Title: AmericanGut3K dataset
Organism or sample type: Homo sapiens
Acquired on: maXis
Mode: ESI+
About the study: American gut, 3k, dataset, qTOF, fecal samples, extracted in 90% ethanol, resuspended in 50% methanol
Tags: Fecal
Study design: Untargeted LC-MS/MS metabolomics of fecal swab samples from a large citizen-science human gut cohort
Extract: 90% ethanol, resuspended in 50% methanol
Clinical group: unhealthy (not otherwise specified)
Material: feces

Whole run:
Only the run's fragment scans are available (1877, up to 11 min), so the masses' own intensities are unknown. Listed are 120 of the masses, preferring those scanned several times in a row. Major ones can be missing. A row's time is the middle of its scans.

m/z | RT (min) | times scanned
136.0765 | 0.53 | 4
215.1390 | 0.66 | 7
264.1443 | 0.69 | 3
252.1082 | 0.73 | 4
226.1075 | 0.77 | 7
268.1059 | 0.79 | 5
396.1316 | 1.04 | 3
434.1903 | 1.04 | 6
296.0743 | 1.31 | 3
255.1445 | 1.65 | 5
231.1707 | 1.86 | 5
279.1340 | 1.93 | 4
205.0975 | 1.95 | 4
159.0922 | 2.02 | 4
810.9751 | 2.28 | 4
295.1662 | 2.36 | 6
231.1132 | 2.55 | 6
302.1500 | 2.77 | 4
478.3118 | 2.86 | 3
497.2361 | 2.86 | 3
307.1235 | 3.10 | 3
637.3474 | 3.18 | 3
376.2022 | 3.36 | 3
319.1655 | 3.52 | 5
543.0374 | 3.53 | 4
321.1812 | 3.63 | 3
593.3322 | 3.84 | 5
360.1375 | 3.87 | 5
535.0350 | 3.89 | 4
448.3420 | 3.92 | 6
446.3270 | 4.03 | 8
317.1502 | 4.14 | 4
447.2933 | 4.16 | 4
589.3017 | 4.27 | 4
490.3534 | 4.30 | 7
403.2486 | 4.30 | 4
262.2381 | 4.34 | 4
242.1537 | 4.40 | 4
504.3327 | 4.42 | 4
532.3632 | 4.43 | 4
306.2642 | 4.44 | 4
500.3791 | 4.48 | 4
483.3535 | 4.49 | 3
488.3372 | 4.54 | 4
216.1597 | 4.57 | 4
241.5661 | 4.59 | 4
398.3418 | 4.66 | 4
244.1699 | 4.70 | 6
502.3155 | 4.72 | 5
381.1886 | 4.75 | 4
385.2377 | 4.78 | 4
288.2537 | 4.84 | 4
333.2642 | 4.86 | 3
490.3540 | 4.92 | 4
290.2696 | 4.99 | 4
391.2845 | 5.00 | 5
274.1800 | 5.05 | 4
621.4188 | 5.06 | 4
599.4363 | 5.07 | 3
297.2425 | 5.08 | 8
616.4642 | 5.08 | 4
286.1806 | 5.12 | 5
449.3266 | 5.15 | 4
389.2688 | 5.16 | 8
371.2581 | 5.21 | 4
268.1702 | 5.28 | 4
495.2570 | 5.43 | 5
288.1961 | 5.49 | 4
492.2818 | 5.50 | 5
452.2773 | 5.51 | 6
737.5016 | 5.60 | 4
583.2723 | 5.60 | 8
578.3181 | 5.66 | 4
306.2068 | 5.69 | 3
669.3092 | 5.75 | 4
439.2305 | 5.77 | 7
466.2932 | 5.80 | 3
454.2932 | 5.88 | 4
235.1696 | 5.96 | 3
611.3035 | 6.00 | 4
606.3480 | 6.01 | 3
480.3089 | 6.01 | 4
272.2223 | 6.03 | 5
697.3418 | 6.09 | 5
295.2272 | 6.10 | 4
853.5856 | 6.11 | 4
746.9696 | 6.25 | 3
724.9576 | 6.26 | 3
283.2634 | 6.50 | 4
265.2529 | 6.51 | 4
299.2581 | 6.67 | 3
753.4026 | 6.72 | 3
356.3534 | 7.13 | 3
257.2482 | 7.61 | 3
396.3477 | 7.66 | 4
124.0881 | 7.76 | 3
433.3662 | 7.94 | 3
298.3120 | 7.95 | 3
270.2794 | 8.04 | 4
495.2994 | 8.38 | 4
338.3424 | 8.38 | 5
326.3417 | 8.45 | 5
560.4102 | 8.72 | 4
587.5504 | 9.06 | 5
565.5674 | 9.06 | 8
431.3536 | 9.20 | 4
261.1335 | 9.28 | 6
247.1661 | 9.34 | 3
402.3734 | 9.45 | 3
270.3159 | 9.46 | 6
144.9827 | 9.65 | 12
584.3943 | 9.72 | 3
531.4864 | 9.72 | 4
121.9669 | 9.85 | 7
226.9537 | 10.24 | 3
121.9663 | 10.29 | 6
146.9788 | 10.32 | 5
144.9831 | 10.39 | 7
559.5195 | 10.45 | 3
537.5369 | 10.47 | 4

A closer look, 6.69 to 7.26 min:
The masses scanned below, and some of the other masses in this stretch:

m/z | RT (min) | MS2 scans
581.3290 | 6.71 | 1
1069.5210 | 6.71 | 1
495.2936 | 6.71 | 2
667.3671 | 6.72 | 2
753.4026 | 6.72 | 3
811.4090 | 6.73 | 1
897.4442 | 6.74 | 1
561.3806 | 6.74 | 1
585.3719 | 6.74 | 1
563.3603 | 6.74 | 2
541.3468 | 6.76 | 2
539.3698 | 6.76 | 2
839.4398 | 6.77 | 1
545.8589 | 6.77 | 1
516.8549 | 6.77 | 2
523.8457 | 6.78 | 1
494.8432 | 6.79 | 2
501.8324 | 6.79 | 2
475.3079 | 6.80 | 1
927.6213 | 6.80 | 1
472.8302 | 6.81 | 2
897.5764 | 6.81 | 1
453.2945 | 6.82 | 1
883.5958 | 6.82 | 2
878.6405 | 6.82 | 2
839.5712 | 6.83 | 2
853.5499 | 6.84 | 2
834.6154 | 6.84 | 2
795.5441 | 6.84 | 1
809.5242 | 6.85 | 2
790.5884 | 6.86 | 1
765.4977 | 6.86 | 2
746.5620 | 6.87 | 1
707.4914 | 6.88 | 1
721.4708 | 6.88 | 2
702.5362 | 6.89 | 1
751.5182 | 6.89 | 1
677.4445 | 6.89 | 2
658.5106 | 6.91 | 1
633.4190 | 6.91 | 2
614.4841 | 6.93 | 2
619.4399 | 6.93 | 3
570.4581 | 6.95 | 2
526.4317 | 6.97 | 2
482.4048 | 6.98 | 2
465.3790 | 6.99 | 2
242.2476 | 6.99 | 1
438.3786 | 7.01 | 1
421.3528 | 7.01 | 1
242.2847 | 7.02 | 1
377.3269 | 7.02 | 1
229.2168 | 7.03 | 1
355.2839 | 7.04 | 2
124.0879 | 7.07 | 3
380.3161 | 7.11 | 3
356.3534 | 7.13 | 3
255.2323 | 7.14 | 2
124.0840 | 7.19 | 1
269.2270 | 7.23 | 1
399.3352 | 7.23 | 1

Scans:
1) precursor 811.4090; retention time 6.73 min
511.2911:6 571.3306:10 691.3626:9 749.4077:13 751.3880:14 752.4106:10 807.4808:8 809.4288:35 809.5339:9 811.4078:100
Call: Best ion formula, uncertain: C39H64NaO16+. A better scan would help confirm this.

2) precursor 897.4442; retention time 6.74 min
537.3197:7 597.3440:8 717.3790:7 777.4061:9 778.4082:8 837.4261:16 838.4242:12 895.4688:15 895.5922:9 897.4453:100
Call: Best ion formula, uncertain: C43H70NaO18+. A better scan would help confirm this.

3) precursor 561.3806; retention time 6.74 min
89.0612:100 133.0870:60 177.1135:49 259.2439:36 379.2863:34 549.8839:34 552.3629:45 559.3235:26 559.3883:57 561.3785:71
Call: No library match. No confident formula. Fragments with one fitting formula: 133.0870 C6H13O3+. Commonly read as 133.0870 (polyethylene glycol unit), though other structures fit.

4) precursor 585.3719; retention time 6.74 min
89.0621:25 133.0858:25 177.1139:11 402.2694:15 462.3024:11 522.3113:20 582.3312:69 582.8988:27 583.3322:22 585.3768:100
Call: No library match. No confident formula.

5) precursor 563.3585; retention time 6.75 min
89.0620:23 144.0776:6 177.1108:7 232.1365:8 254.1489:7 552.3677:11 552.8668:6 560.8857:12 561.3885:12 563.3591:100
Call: Best ion formula, uncertain: C30H52NaO8+. Another ion of the same compound would help confirm this.

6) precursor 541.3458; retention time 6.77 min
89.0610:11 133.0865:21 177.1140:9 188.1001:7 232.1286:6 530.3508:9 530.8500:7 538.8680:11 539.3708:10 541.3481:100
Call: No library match. No confident formula. Fragments with one fitting formula: 133.0865 C6H13O3+. Commonly read as 133.0865 (polyethylene glycol unit), though other structures fit.

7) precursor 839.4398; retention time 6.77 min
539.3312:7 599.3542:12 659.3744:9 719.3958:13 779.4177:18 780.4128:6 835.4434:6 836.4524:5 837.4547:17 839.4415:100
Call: Best ion formula, uncertain: C41H68NaO16+. A better scan would help confirm this.

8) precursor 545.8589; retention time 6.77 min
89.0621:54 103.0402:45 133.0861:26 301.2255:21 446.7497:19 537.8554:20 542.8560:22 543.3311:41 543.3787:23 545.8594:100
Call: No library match. No confident formula. Fragments with one fitting formula: 103.0402 C4H7O3+.

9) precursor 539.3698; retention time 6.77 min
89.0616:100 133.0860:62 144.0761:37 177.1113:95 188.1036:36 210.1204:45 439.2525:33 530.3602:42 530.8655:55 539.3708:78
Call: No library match. No confident formula.

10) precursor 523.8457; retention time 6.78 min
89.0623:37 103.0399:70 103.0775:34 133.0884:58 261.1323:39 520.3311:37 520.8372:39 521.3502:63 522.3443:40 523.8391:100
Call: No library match. No confident formula. Fragments with one fitting formula: 103.0399 C4H7O3+.

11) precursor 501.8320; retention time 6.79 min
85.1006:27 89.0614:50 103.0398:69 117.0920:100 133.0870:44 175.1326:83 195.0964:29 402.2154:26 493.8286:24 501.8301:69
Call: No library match. No confident formula. Fragments with one fitting formula: 133.0870 C6H13O3+, 117.0920 C6H13O2+, 103.0398 C4H7O3+. Commonly read as 133.0870 (polyethylene glycol unit), though other structures fit.

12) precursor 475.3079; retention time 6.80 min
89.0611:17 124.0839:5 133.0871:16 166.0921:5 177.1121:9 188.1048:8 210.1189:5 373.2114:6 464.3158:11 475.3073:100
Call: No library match. No confident formula. Fragments with one fitting formula: 133.0871 C6H13O3+. Commonly read as 133.0871 (polyethylene glycol unit), though other structures fit.

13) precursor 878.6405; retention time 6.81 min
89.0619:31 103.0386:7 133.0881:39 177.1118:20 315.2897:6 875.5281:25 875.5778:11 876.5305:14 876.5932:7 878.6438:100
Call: Likely formula C43H88O16 ([M+NH4]+, ion C43H92NO16+).

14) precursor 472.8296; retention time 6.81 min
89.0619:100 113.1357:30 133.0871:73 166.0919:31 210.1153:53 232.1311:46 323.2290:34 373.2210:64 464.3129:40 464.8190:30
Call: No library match. No confident formula. Fragments with one fitting formula: 133.0871 C6H13O3+. Commonly read as 133.0871 (polyethylene glycol unit), though other structures fit.

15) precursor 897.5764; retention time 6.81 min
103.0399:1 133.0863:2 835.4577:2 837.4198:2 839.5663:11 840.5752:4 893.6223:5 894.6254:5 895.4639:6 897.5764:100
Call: Best ion formula, uncertain: C43H86NaO17+. Another ion of the same compound would help confirm this.

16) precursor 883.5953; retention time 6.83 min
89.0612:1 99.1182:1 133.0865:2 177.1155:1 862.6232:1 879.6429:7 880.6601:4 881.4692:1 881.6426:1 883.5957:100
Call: Comes out with scan 13, and the two masses fit one molecule, C43H88O16, as [M+NH4]+ there and [M+Na]+ here. So this ion is probably C43H88NaO16+.

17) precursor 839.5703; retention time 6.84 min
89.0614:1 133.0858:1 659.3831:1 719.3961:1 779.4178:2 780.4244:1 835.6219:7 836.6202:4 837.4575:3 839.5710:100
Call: Best ion formula, uncertain: C41H84NaO15+. Another ion of the same compound would help confirm this.

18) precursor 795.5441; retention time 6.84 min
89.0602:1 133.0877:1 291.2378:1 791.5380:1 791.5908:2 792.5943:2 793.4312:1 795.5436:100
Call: The ion is C39H80NaO14+. Another ion of the same compound would help confirm this.

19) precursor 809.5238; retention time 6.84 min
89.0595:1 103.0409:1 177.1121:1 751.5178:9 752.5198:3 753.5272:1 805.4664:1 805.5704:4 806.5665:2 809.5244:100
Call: Best ion formula, uncertain: C39H78NaO15+.

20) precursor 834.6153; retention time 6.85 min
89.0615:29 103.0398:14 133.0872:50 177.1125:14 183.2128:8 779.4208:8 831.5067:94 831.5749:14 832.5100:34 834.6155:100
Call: Best ion formula, uncertain: C41H88NO15+. A better scan would help confirm this.

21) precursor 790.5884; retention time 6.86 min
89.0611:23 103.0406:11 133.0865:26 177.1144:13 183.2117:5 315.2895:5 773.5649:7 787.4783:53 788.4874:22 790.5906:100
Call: The ion is C39H84NO14+. A better scan would help confirm this.

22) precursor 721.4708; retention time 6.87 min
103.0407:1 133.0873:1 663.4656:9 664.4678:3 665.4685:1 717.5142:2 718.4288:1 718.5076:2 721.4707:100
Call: Tentatively CCCCCCCCCCCCCOCCOCCOCCOCCOCCOCCOCCOCCOCCOCCOCC(=O)O or a related isomer (C35H70O13, [M+Na]+).
Peaks:
- 721.4707 C35H70NaO13+ precursor
- 663.4656 C33H68NaO11+
- 133.0873 C6H13O3+

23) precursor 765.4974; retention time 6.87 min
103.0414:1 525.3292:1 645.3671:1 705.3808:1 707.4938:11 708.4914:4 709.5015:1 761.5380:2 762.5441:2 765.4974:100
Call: Likely formula C37H74O14 ([M+Na]+, ion C37H74NaO14+). Another ion of the same compound would help confirm this.
Peaks:
- 765.4974 C37H74NaO14+ precursor
- 707.4938 C35H72NaO12+
- 525.3292 C25H49O11+

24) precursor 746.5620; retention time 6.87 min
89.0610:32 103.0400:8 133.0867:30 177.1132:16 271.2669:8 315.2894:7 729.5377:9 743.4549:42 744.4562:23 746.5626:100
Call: Likely formula C37H76O13 ([M+NH4]+, ion C37H80NO13+).
Peaks:
- 746.5626 C37H80NO13+ precursor
- 729.5377 C37H77O13+
- 315.2894 C19H39O3+
- 177.1132 C8H17O4+
- 133.0867 C6H13O3+
- 103.0400 C4H7O3+
- 89.0610 C4H9O2+
Possible structures for C37H76O13 [M+NH4]+ (probability):
- CCCCCCCCCCCCCOCCOCCOCCOCCOCCOCCOCCOCCOCCOCCOCCOCCO 0.32
- CC(C)CCCCCCCCCCOCCOCCOCCOCCOCCOCCOCCOCCOCCOCCOCCOCCO 0.03
- something else 0.65

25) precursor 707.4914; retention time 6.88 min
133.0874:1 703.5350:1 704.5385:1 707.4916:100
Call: Best ion formula, uncertain: C35H72NaO12+. Another ion of the same compound would help confirm this.

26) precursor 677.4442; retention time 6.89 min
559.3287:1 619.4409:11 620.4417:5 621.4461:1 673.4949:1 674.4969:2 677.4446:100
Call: Tentatively CCCCCCCCCCCCCOCCOCCOCCOCCOCCOCCOCCOCCOCCOCC(=O)O or a related isomer (C33H66O12, [M+Na]+). Another ion of the same compound would help confirm this.
Peaks:
- 677.4446 C33H66NaO12+ precursor
- 619.4409 C31H64NaO10+

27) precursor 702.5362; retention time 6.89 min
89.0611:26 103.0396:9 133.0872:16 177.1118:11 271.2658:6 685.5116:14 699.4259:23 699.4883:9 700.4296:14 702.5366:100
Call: Likely formula C35H72O12 ([M+NH4]+, ion C35H76NO12+).

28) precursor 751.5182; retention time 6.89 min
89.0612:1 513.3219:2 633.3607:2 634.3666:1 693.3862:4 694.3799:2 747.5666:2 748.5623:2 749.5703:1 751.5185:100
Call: Appears at about the same time as scan 24, and together they fit one molecule, C37H76O13, as [M+NH4]+ there and [M+Na]+ here. So this ion is probably C37H76NaO13+.

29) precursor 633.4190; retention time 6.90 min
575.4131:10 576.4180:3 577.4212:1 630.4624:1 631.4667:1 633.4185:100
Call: [M+Na]+ of C31H62O11; probably CCCCCCCCCCCCCOCCOCCOCCOCCOCCOCCOCCOCCOCC(=O)O or a near isomer.
Peaks:
- 633.4185 C31H62NaO11+ precursor
- 575.4131 C29H60NaO9+

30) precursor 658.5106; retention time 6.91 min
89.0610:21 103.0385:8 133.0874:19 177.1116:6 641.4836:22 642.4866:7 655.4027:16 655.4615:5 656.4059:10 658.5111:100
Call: Best ion formula, uncertain: C33H72NO11+. A better scan would help confirm this.
Peaks:
- 658.5111 C33H72NO11+ precursor
- 641.4836 C33H69O11+
- 133.0874 C6H13O3+
- 103.0385 C4H7O3+
- 89.0610 C4H9O2+
Possible structures for C33H68O11 [M+NH4]+ (probability):
- C13-Alcohol-10-ethoxylate, CCCCCCCCCCCCCOCCOCCOCCOCCOCCOCCOCCOCCOCCOCCO 0.10
- something else 0.90

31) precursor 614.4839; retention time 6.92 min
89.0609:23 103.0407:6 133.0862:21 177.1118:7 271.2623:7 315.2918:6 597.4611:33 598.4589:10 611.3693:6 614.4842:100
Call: Best ion formula, uncertain: C31H68NO10+. A better scan would help confirm this.
Peaks:
- 614.4842 C31H68NO10+ precursor
- 597.4611 C31H65O10+
- 315.2918 C19H39O3+
- 133.0862 C6H13O3+
- 89.0609 C4H9O2+
Possible structures for C31H64O10 [M+NH4]+ (probability):
- CCCCCCCCCCCCCOCCOCCOCCOCCOCCOCCOCCOCCOCCO 0.13
- CC(C)CCCCCCCCCCOCCOCCOCCOCCOCCOCCOCCOCCOCCO 0.05
- something else 0.82

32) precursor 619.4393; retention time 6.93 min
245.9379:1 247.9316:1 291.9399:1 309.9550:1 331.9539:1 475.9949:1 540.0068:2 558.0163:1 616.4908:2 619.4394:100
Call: The ion is C31H64NaO10+. Another ion of the same compound would help confirm this.

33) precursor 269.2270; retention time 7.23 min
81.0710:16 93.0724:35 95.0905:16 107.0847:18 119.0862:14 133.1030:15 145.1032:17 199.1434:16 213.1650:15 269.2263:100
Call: Best ion formula, uncertain: C20H29+.

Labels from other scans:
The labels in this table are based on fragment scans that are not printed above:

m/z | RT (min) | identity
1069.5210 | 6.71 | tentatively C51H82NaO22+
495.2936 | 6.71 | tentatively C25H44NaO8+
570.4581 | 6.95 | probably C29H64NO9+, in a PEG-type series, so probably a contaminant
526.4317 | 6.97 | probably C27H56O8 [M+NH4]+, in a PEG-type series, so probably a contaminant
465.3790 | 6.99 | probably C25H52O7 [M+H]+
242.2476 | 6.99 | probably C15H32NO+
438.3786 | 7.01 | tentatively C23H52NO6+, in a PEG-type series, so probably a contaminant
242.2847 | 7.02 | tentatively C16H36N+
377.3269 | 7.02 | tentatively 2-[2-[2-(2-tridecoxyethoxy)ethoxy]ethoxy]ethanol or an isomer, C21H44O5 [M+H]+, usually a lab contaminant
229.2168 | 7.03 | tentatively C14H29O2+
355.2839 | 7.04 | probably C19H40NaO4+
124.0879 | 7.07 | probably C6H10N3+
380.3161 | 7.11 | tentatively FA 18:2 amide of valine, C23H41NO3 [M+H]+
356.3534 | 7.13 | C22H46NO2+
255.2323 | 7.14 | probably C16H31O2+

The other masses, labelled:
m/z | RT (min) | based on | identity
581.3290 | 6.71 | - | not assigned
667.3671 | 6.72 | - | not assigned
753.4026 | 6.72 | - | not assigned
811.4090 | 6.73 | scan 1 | tentatively C39H64NaO16+
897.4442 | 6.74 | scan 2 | tentatively C43H70NaO18+
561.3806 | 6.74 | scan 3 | not assigned
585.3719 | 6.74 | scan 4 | not assigned
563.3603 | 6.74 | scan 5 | tentatively C30H52NaO8+
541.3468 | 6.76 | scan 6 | not assigned
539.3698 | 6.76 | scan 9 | not assigned
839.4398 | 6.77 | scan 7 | tentatively C41H68NaO16+
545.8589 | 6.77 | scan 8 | not assigned
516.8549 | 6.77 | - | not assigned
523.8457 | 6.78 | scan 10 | not assigned
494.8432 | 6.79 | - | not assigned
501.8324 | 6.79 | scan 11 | not assigned
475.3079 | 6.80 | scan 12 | not assigned
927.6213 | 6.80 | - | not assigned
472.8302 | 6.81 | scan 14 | not assigned
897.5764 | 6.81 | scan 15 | tentatively C43H86NaO17+, in a PEG-type series, so probably a contaminant
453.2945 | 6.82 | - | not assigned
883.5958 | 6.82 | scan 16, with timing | probably [M+Na]+ of the molecule that gives 878.6405 (C43H88O16), in a PEG-type series, so probably a contaminant
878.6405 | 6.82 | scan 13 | probably C43H88O16 [M+NH4]+, in a PEG-type series, so probably a contaminant
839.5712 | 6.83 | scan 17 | tentatively C41H84NaO15+
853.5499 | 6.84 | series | probably a PEG-type polymer or detergent, one of a series with steps of C2H4O
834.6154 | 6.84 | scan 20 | tentatively C41H88NO15+, in a PEG-type series, so probably a contaminant
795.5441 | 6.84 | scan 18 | probably C39H80NaO14+
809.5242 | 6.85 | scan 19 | tentatively C39H78NaO15+, in a PEG-type series, so probably a contaminant
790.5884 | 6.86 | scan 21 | probably C39H84NO14+, in a PEG-type series, so probably a contaminant
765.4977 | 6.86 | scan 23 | probably C37H74O14 [M+Na]+, in a PEG-type series, so probably a contaminant
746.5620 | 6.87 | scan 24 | probably C37H76O13 [M+NH4]+, in a PEG-type series, so probably a contaminant
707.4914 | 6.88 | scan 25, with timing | probably [M+Na]+ of the molecule that gives 702.5362 (C35H72O12), in a PEG-type series, so probably a contaminant
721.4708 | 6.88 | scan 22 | tentatively CCCCCCCCCCCCCOCCOCCOCCOCCOCCOCCOCCOCCOCCOCCOCC(=O)O or an isomer, C35H70O13 [M+Na]+, usually a lab contaminant
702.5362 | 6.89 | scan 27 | probably C35H72O12 [M+NH4]+, in a PEG-type series, so probably a contaminant
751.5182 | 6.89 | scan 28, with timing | probably [M+Na]+ of the molecule that gives 746.5620 (C37H76O13), in a PEG-type series, so probably a contaminant
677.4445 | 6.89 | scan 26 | tentatively CCCCCCCCCCCCCOCCOCCOCCOCCOCCOCCOCCOCCOCCOCC(=O)O or an isomer, C33H66O12 [M+Na]+, usually a lab contaminant
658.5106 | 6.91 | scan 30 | tentatively C33H72NO11+, in a PEG-type series, so probably a contaminant
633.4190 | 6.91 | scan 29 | likely CCCCCCCCCCCCCOCCOCCOCCOCCOCCOCCOCCOCCOCC(=O)O or an isomer, C31H62O11 [M+Na]+, usually a lab contaminant
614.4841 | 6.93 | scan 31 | tentatively C31H68NO10+, in a PEG-type series, so probably a contaminant
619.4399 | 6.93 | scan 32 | probably C31H64NaO10+
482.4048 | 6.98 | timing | probably [M+NH4]+ of the molecule that gives 465.3790 (C25H52O7)
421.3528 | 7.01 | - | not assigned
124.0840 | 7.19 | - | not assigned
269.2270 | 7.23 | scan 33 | tentatively C20H29+
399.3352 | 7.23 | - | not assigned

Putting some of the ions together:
- At 6.82 min, 2 masses probably come from one molecule, C43H88O16, in a PEG-type series, so probably a contaminant: 878.6405 [M+NH4]+ and 883.5958 [M+Na]+.
- At 6.87 min, 2 masses probably come from one molecule, C37H76O13, in a PEG-type series, so probably a contaminant: 746.5620 [M+NH4]+ and 751.5182 [M+Na]+.
- At 6.89 min, 2 masses probably come from one molecule, C35H72O12, in a PEG-type series, so probably a contaminant: 702.5362 [M+NH4]+ and 707.4914 [M+Na]+.
- At 6.99 min, 2 masses probably come from one molecule, C25H52O7: 465.3790 [M+H]+ and 482.4048 [M+NH4]+.